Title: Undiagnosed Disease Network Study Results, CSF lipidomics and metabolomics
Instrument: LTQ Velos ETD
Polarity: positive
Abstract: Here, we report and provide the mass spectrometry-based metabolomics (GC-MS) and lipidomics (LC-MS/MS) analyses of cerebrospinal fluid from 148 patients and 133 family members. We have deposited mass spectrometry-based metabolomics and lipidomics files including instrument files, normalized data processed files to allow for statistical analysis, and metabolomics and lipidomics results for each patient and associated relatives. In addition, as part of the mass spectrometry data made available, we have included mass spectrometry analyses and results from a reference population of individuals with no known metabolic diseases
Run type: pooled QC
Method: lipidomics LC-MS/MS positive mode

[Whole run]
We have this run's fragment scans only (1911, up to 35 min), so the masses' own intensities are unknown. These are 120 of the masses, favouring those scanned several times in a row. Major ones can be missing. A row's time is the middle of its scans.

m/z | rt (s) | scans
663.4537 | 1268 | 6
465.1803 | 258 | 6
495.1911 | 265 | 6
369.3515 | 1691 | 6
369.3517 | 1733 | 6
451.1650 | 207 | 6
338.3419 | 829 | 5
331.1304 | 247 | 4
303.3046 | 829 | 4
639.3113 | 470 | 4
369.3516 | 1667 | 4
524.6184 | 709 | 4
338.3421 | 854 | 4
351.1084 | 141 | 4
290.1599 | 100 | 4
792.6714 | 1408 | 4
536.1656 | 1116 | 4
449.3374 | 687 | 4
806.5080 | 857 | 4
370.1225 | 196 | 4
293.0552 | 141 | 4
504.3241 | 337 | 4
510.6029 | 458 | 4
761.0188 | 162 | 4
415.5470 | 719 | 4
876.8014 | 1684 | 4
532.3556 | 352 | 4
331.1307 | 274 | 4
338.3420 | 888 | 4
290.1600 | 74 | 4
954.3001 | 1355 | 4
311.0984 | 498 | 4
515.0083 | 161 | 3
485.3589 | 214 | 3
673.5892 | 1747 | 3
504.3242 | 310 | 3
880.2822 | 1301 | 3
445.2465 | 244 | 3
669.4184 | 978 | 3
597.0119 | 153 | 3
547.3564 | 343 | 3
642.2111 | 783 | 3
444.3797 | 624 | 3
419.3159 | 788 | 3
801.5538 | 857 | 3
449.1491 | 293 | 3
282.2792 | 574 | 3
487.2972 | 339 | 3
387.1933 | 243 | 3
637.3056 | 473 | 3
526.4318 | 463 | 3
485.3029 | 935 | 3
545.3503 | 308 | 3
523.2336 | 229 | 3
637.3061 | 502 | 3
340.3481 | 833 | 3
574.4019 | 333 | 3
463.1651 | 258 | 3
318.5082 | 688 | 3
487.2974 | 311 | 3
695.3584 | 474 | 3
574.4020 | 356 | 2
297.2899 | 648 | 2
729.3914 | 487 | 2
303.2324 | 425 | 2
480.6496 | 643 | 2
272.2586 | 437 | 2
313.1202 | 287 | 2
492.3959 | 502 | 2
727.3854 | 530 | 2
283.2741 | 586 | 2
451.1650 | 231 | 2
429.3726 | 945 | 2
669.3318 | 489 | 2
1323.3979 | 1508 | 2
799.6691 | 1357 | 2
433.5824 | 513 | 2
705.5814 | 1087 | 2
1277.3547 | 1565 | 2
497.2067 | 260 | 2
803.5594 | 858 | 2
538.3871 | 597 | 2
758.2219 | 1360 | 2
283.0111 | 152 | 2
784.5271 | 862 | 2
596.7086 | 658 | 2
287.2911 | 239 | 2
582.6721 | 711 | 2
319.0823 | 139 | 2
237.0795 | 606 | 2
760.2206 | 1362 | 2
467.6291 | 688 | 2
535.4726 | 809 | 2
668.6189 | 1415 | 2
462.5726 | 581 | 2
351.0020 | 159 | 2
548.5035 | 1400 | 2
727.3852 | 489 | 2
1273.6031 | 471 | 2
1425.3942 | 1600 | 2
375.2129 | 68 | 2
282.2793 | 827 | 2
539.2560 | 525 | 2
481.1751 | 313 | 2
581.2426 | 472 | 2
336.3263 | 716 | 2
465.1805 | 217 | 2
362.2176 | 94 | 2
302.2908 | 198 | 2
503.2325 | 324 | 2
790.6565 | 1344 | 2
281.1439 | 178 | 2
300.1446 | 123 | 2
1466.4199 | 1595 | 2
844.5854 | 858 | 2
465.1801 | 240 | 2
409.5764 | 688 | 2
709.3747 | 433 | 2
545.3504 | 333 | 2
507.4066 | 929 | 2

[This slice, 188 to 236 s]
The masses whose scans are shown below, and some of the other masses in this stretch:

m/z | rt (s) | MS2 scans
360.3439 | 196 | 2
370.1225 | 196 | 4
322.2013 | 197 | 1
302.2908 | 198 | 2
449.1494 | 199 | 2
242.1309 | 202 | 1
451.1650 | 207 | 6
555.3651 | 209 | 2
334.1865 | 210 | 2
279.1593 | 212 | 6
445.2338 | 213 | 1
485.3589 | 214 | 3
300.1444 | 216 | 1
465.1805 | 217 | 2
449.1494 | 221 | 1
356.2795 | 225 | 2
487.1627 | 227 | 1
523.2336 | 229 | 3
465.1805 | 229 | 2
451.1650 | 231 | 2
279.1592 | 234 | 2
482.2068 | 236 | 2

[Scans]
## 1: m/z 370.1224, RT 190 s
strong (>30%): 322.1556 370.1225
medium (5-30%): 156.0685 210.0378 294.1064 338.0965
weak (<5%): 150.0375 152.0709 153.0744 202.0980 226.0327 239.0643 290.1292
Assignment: Ranked ion formulas (unconfirmed): C19H20N3O3S+ 0.62. Top candidate: [M+H]+ of C19H19N3O3S. Under C19H20N3O3S+: fragments: 338.0965 C18H16N3O2S+, 322.1556 C19H20N3O2+, 294.1064 C17H16N3S+, 290.1292 C18H16N3O+, 210.0378 C13H8NS+, 152.0709 C8H10NO2+. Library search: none.

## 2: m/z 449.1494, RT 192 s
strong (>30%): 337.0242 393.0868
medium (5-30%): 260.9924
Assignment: Neutral losses: C4H8 to 393.0868. Ranked ion formulas (unconfirmed): C20H25N4O6S+ 0.39. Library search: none.

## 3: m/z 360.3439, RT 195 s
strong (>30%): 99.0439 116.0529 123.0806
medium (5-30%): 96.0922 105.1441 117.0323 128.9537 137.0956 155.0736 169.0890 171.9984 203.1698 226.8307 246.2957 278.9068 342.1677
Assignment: Small ions: 123.0806 C8H11O+, 99.0439 C5H7O2+. No confident formula. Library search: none.

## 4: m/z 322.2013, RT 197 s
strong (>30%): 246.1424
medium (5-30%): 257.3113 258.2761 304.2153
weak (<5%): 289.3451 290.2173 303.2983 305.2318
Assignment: Ion formula probably C18H28NO4+. Some main peaks are unassigned, so the spectrum may be mixed.

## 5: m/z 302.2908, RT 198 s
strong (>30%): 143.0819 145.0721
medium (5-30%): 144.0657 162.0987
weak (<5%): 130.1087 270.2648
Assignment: No confident formula. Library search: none.

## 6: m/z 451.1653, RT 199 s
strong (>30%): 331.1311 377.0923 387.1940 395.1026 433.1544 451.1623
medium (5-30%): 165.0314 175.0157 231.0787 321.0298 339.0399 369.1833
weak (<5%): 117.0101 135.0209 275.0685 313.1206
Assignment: Neutral losses: H2O to 433.1544, C4H8 to 395.1026. Ranked ion formulas (unconfirmed): C19H33O8P2+ 0.59. Top candidate: [M+H]+ of C19H32O8P2. Under C19H33O8P2+: fragments: 433.1544 C19H31O7P2+, 395.1026 C15H25O8P2+, 377.0923 C15H23O7P2+, 369.1833 C19H30O5P+, 339.0399 C11H17O8P2+, 321.0298 C11H15O7P2+, 313.1206 C15H22O5P+, 231.0787 C10H16O4P+, 175.0157 C6H8O4P+, 165.0314 C5H10O4P+. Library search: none.

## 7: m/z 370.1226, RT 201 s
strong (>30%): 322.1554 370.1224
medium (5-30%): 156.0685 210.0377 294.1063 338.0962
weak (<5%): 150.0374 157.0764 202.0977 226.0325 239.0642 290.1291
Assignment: Ranked ion formulas (unconfirmed): C16H21FN3O4S+ 0.65; C19H20N3O3S+ 0.35. Top candidate: [M+H]+ of C16H20FN3O4S. Under C16H21FN3O4S+: fragments: 338.0962 C15H17FN3O3S+, 322.1554 C16H21FN3O3+. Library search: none.

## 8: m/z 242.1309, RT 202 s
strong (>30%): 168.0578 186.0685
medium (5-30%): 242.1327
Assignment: [M+H]+ of C13H20ClNO, probably threo-Dihydrobupropion, CC(NC(C)(C)C)C(O)c1cccc(Cl)c1. Class: Benzene and substituted derivatives.
Peak assignments: 168.0578 = C9H11ClN+ (loss of C4H10O); 186.0685 = C9H13ClNO+ (loss of C4H8); 242.1327 = precursor
Chance of each structure for C13H20ClNO [M+H]+: threo-Dihydrobupropion, CC(NC(C)(C)C)C(O)c1cccc(Cl)c1, p=0.78; something else, p=0.22

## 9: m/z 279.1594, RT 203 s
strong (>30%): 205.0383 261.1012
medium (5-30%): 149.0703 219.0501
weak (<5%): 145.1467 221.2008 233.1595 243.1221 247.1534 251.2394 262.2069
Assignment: The ion is C16H23O4+. A better scan would help confirm this. Some main peaks are unassigned, so the spectrum may be mixed.

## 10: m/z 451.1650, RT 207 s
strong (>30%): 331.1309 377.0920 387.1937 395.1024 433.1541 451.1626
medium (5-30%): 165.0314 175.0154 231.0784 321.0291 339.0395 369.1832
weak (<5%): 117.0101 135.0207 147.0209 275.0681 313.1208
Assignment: Neutral losses: H2O to 433.1541, C4H8 to 395.1024. Ranked ion formulas (unconfirmed): C19H33O8P2+ 0.69; C24H29NaO5P+ 0.09. Top candidate: [M+H]+ of C19H32O8P2. Under C19H33O8P2+: assigned ions: 433.1541 C19H31O7P2+, 395.1024 C15H25O8P2+, 377.0920 C15H23O7P2+, 369.1832 C19H30O5P+, 339.0395 C11H17O8P2+, 321.0291 C11H15O7P2+, 313.1208 C15H22O5P+, 231.0784 C10H16O4P+, 175.0154 C6H8O4P+, 165.0314 C5H10O4P+. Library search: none.

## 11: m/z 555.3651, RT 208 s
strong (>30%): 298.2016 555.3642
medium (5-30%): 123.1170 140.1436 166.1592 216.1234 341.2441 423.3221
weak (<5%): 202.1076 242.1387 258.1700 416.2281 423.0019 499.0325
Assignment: C29H51N2O8+; most likely C29H50N2O8 as [M+H]+. No structure assigned. A better scan would help confirm this.
Peak assignments: 123.1170 = C9H15+; 140.1436 = C9H18N+; 166.1592 = C11H20N+; 216.1234 = C10H18NO4+; 298.2016 = C16H28NO4+; 341.2441 = C18H33N2O4+; 416.2281 = C20H34NO8+ (loss of C9H17N); 423.3221 = C24H43N2O4+ (loss of C5H8O4); 555.3642 = precursor

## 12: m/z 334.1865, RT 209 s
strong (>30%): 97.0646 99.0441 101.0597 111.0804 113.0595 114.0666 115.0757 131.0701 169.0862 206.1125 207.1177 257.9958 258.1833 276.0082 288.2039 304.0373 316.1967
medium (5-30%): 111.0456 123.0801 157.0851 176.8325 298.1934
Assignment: C15H28NO7+; most likely C15H24O7 as [M+NH4]+. No structure assigned. A better scan would help confirm this.
Peak assignments: 97.0646 = C6H9O+; 99.0441 = C5H7O2+; 101.0597 = C5H9O2+; 111.0804 = C7H11O+; 113.0595 = C6H9O2+; 115.0757 = C6H11O2+; 123.0801 = C8H11O+; 131.0701 = C6H11O3+; 157.0851 = C8H13O3+ (loss of C7H15NO4); 169.0862 = C9H13O3+ (loss of C6H15NO4)

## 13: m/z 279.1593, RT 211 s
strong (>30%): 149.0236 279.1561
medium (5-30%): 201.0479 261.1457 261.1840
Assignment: C16H23O4+; most likely C16H22O4 as [M+H]+. No structure assigned. Class: Benzene and substituted derivatives.
Peak assignments: 149.0236 = C8H5O3+ (loss of C8H18O); 279.1561 = precursor
Chance of each structure for C16H22O4 [M+H]+: Dibutyl phthalate, CCCCOC(=O)c1ccccc1C(=O)OCCCC, p=0.30; Diisobutyl phthalate, CC(C)COC(=O)c1ccccc1C(=O)OCC(C)C, p=0.08; Octyl hydrogen phthalate, CCCCCCCCOC(=O)c1ccccc1C(=O)O, p=0.06; something else, p=0.56

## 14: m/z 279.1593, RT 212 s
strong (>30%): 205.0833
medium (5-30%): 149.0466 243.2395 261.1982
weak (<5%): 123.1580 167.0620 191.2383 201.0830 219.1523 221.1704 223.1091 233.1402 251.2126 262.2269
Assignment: The ion is C16H23O4+. A better scan would help confirm this. Some main peaks are unassigned, so the spectrum may be mixed.

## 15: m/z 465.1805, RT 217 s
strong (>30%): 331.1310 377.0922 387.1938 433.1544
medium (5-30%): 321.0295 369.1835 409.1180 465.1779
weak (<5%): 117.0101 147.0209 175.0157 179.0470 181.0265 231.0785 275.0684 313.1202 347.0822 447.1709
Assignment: Neutral losses: CH4O to 433.1544, C4H8 to 409.1180. Ranked ion formulas (unconfirmed): C20H35O8P2+ 0.73. Top candidate: [M+H]+ of C20H34O8P2. Under C20H35O8P2+: assigned product ions: 447.1709 C20H33O7P2+, 433.1544 C19H31O7P2+, 409.1180 C16H27O8P2+, 377.0922 C15H23O7P2+, 369.1835 C19H30O5P+, 321.0295 C11H15O7P2+, 313.1202 C15H22O5P+, 181.0265 C5H10O5P+. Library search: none.

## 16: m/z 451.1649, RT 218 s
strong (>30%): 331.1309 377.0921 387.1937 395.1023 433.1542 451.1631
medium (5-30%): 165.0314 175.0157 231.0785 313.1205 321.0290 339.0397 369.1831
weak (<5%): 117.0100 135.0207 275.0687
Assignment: Neutral losses: H2O to 433.1542, C4H8 to 395.1023. Ranked ion formulas (unconfirmed): C19H33O8P2+ 0.72; C24H29NaO5P+ 0.09. Top candidate: [M+H]+ of C19H32O8P2. Under C19H33O8P2+: assigned ions: 433.1542 C19H31O7P2+, 395.1023 C15H25O8P2+, 377.0921 C15H23O7P2+, 369.1831 C19H30O5P+, 339.0397 C11H17O8P2+, 321.0290 C11H15O7P2+, 313.1205 C15H22O5P+, 231.0785 C10H16O4P+, 175.0157 C6H8O4P+, 165.0314 C5H10O4P+. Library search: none.

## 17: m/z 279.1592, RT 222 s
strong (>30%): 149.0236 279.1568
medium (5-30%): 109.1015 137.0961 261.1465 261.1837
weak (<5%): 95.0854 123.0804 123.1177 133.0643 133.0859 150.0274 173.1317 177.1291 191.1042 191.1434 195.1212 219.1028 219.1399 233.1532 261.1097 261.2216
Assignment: C16H23O4+; most likely C16H22O4 as [M+H]+. No structure assigned. Class: Benzene and substituted derivatives.
Peak assignments: 109.1015 = C8H13+ (loss of C8H10O4); 123.0804 = C8H11O+ (loss of C8H12O3); 137.0961 = C9H13O+ (loss of C7H10O3); 149.0236 = C8H5O3+ (loss of C8H18O); 279.1568 = precursor

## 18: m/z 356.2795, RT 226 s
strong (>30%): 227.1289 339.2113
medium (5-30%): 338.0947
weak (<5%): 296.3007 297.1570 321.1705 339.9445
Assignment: Ion formula probably C20H38NO4+.

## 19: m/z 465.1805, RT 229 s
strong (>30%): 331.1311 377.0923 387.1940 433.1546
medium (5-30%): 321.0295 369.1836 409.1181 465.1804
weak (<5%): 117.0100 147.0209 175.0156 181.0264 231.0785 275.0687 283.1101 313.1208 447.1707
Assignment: Neutral losses: CH4O to 433.1546, C4H8 to 409.1181. Ranked ion formulas (unconfirmed): C20H35O8P2+ 0.77. Top candidate: [M+H]+ of C20H34O8P2. Under C20H35O8P2+: fragments: 447.1707 C20H33O7P2+, 433.1546 C19H31O7P2+, 409.1181 C16H27O8P2+, 377.0923 C15H23O7P2+, 369.1836 C19H30O5P+, 321.0295 C11H15O7P2+, 313.1208 C15H22O5P+, 181.0264 C5H10O5P+. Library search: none.

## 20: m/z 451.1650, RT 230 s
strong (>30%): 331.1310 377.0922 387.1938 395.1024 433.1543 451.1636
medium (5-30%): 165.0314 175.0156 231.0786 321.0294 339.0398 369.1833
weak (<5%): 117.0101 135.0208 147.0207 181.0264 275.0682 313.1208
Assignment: Neutral losses: H2O to 433.1543, C4H8 to 395.1024. Ranked ion formulas (unconfirmed): C19H33O8P2+ 0.66. Top candidate: [M+H]+ of C19H32O8P2. Under C19H33O8P2+: fragment formulas: 433.1543 C19H31O7P2+, 395.1024 C15H25O8P2+, 377.0922 C15H23O7P2+, 369.1833 C19H30O5P+, 339.0398 C11H17O8P2+, 321.0294 C11H15O7P2+, 313.1208 C15H22O5P+, 231.0786 C10H16O4P+, 175.0156 C6H8O4P+, 165.0314 C5H10O4P+. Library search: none.

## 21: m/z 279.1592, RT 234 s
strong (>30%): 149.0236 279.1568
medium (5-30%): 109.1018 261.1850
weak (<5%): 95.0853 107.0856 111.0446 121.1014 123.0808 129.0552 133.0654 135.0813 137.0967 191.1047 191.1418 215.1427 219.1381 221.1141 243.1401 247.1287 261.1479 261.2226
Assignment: C16H23O4+; most likely C16H22O4 as [M+H]+. No structure assigned.
Peak assignments: 95.0853 = C7H11+ (loss of C9H12O4); 109.1018 = C8H13+ (loss of C8H10O4); 129.0552 = C6H9O3+ (loss of C10H14O); 149.0236 = C8H5O3+ (loss of C8H18O); 279.1568 = precursor

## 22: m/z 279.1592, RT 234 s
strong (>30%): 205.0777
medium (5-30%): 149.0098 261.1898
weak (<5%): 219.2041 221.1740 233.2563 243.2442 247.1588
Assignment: The ion is C16H23O4+. A better scan would help confirm this. Some main peaks are unassigned, so the spectrum may be mixed.

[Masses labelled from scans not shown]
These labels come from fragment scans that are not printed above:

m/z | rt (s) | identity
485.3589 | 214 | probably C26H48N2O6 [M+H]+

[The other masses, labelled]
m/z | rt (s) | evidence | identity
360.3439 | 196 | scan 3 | unknown
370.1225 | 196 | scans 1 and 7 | unknown
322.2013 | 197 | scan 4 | tentatively C18H28NO4+ (the spectrum may be mixed)
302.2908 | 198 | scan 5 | unknown
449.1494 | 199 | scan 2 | unknown
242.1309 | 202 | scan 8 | likely threo-Dihydrobupropion, C13H20ClNO [M+H]+
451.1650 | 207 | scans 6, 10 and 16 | unknown
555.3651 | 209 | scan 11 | probably C29H50N2O8 [M+H]+
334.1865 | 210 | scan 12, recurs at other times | probably C15H24O7 [M+NH4]+ (perhaps background, or a peak's tail)
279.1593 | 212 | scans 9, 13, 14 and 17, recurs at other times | probably C16H22O4 [M+H]+ (perhaps background, or a peak's tail)
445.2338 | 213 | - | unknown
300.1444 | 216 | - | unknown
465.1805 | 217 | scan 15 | unknown
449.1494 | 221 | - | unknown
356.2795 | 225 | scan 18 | tentatively C20H38NO4+
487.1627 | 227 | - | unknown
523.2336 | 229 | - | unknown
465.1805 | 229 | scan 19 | unknown
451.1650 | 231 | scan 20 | unknown
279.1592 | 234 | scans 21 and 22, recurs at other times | probably C16H22O4 [M+H]+ (perhaps background, or a peak's tail)
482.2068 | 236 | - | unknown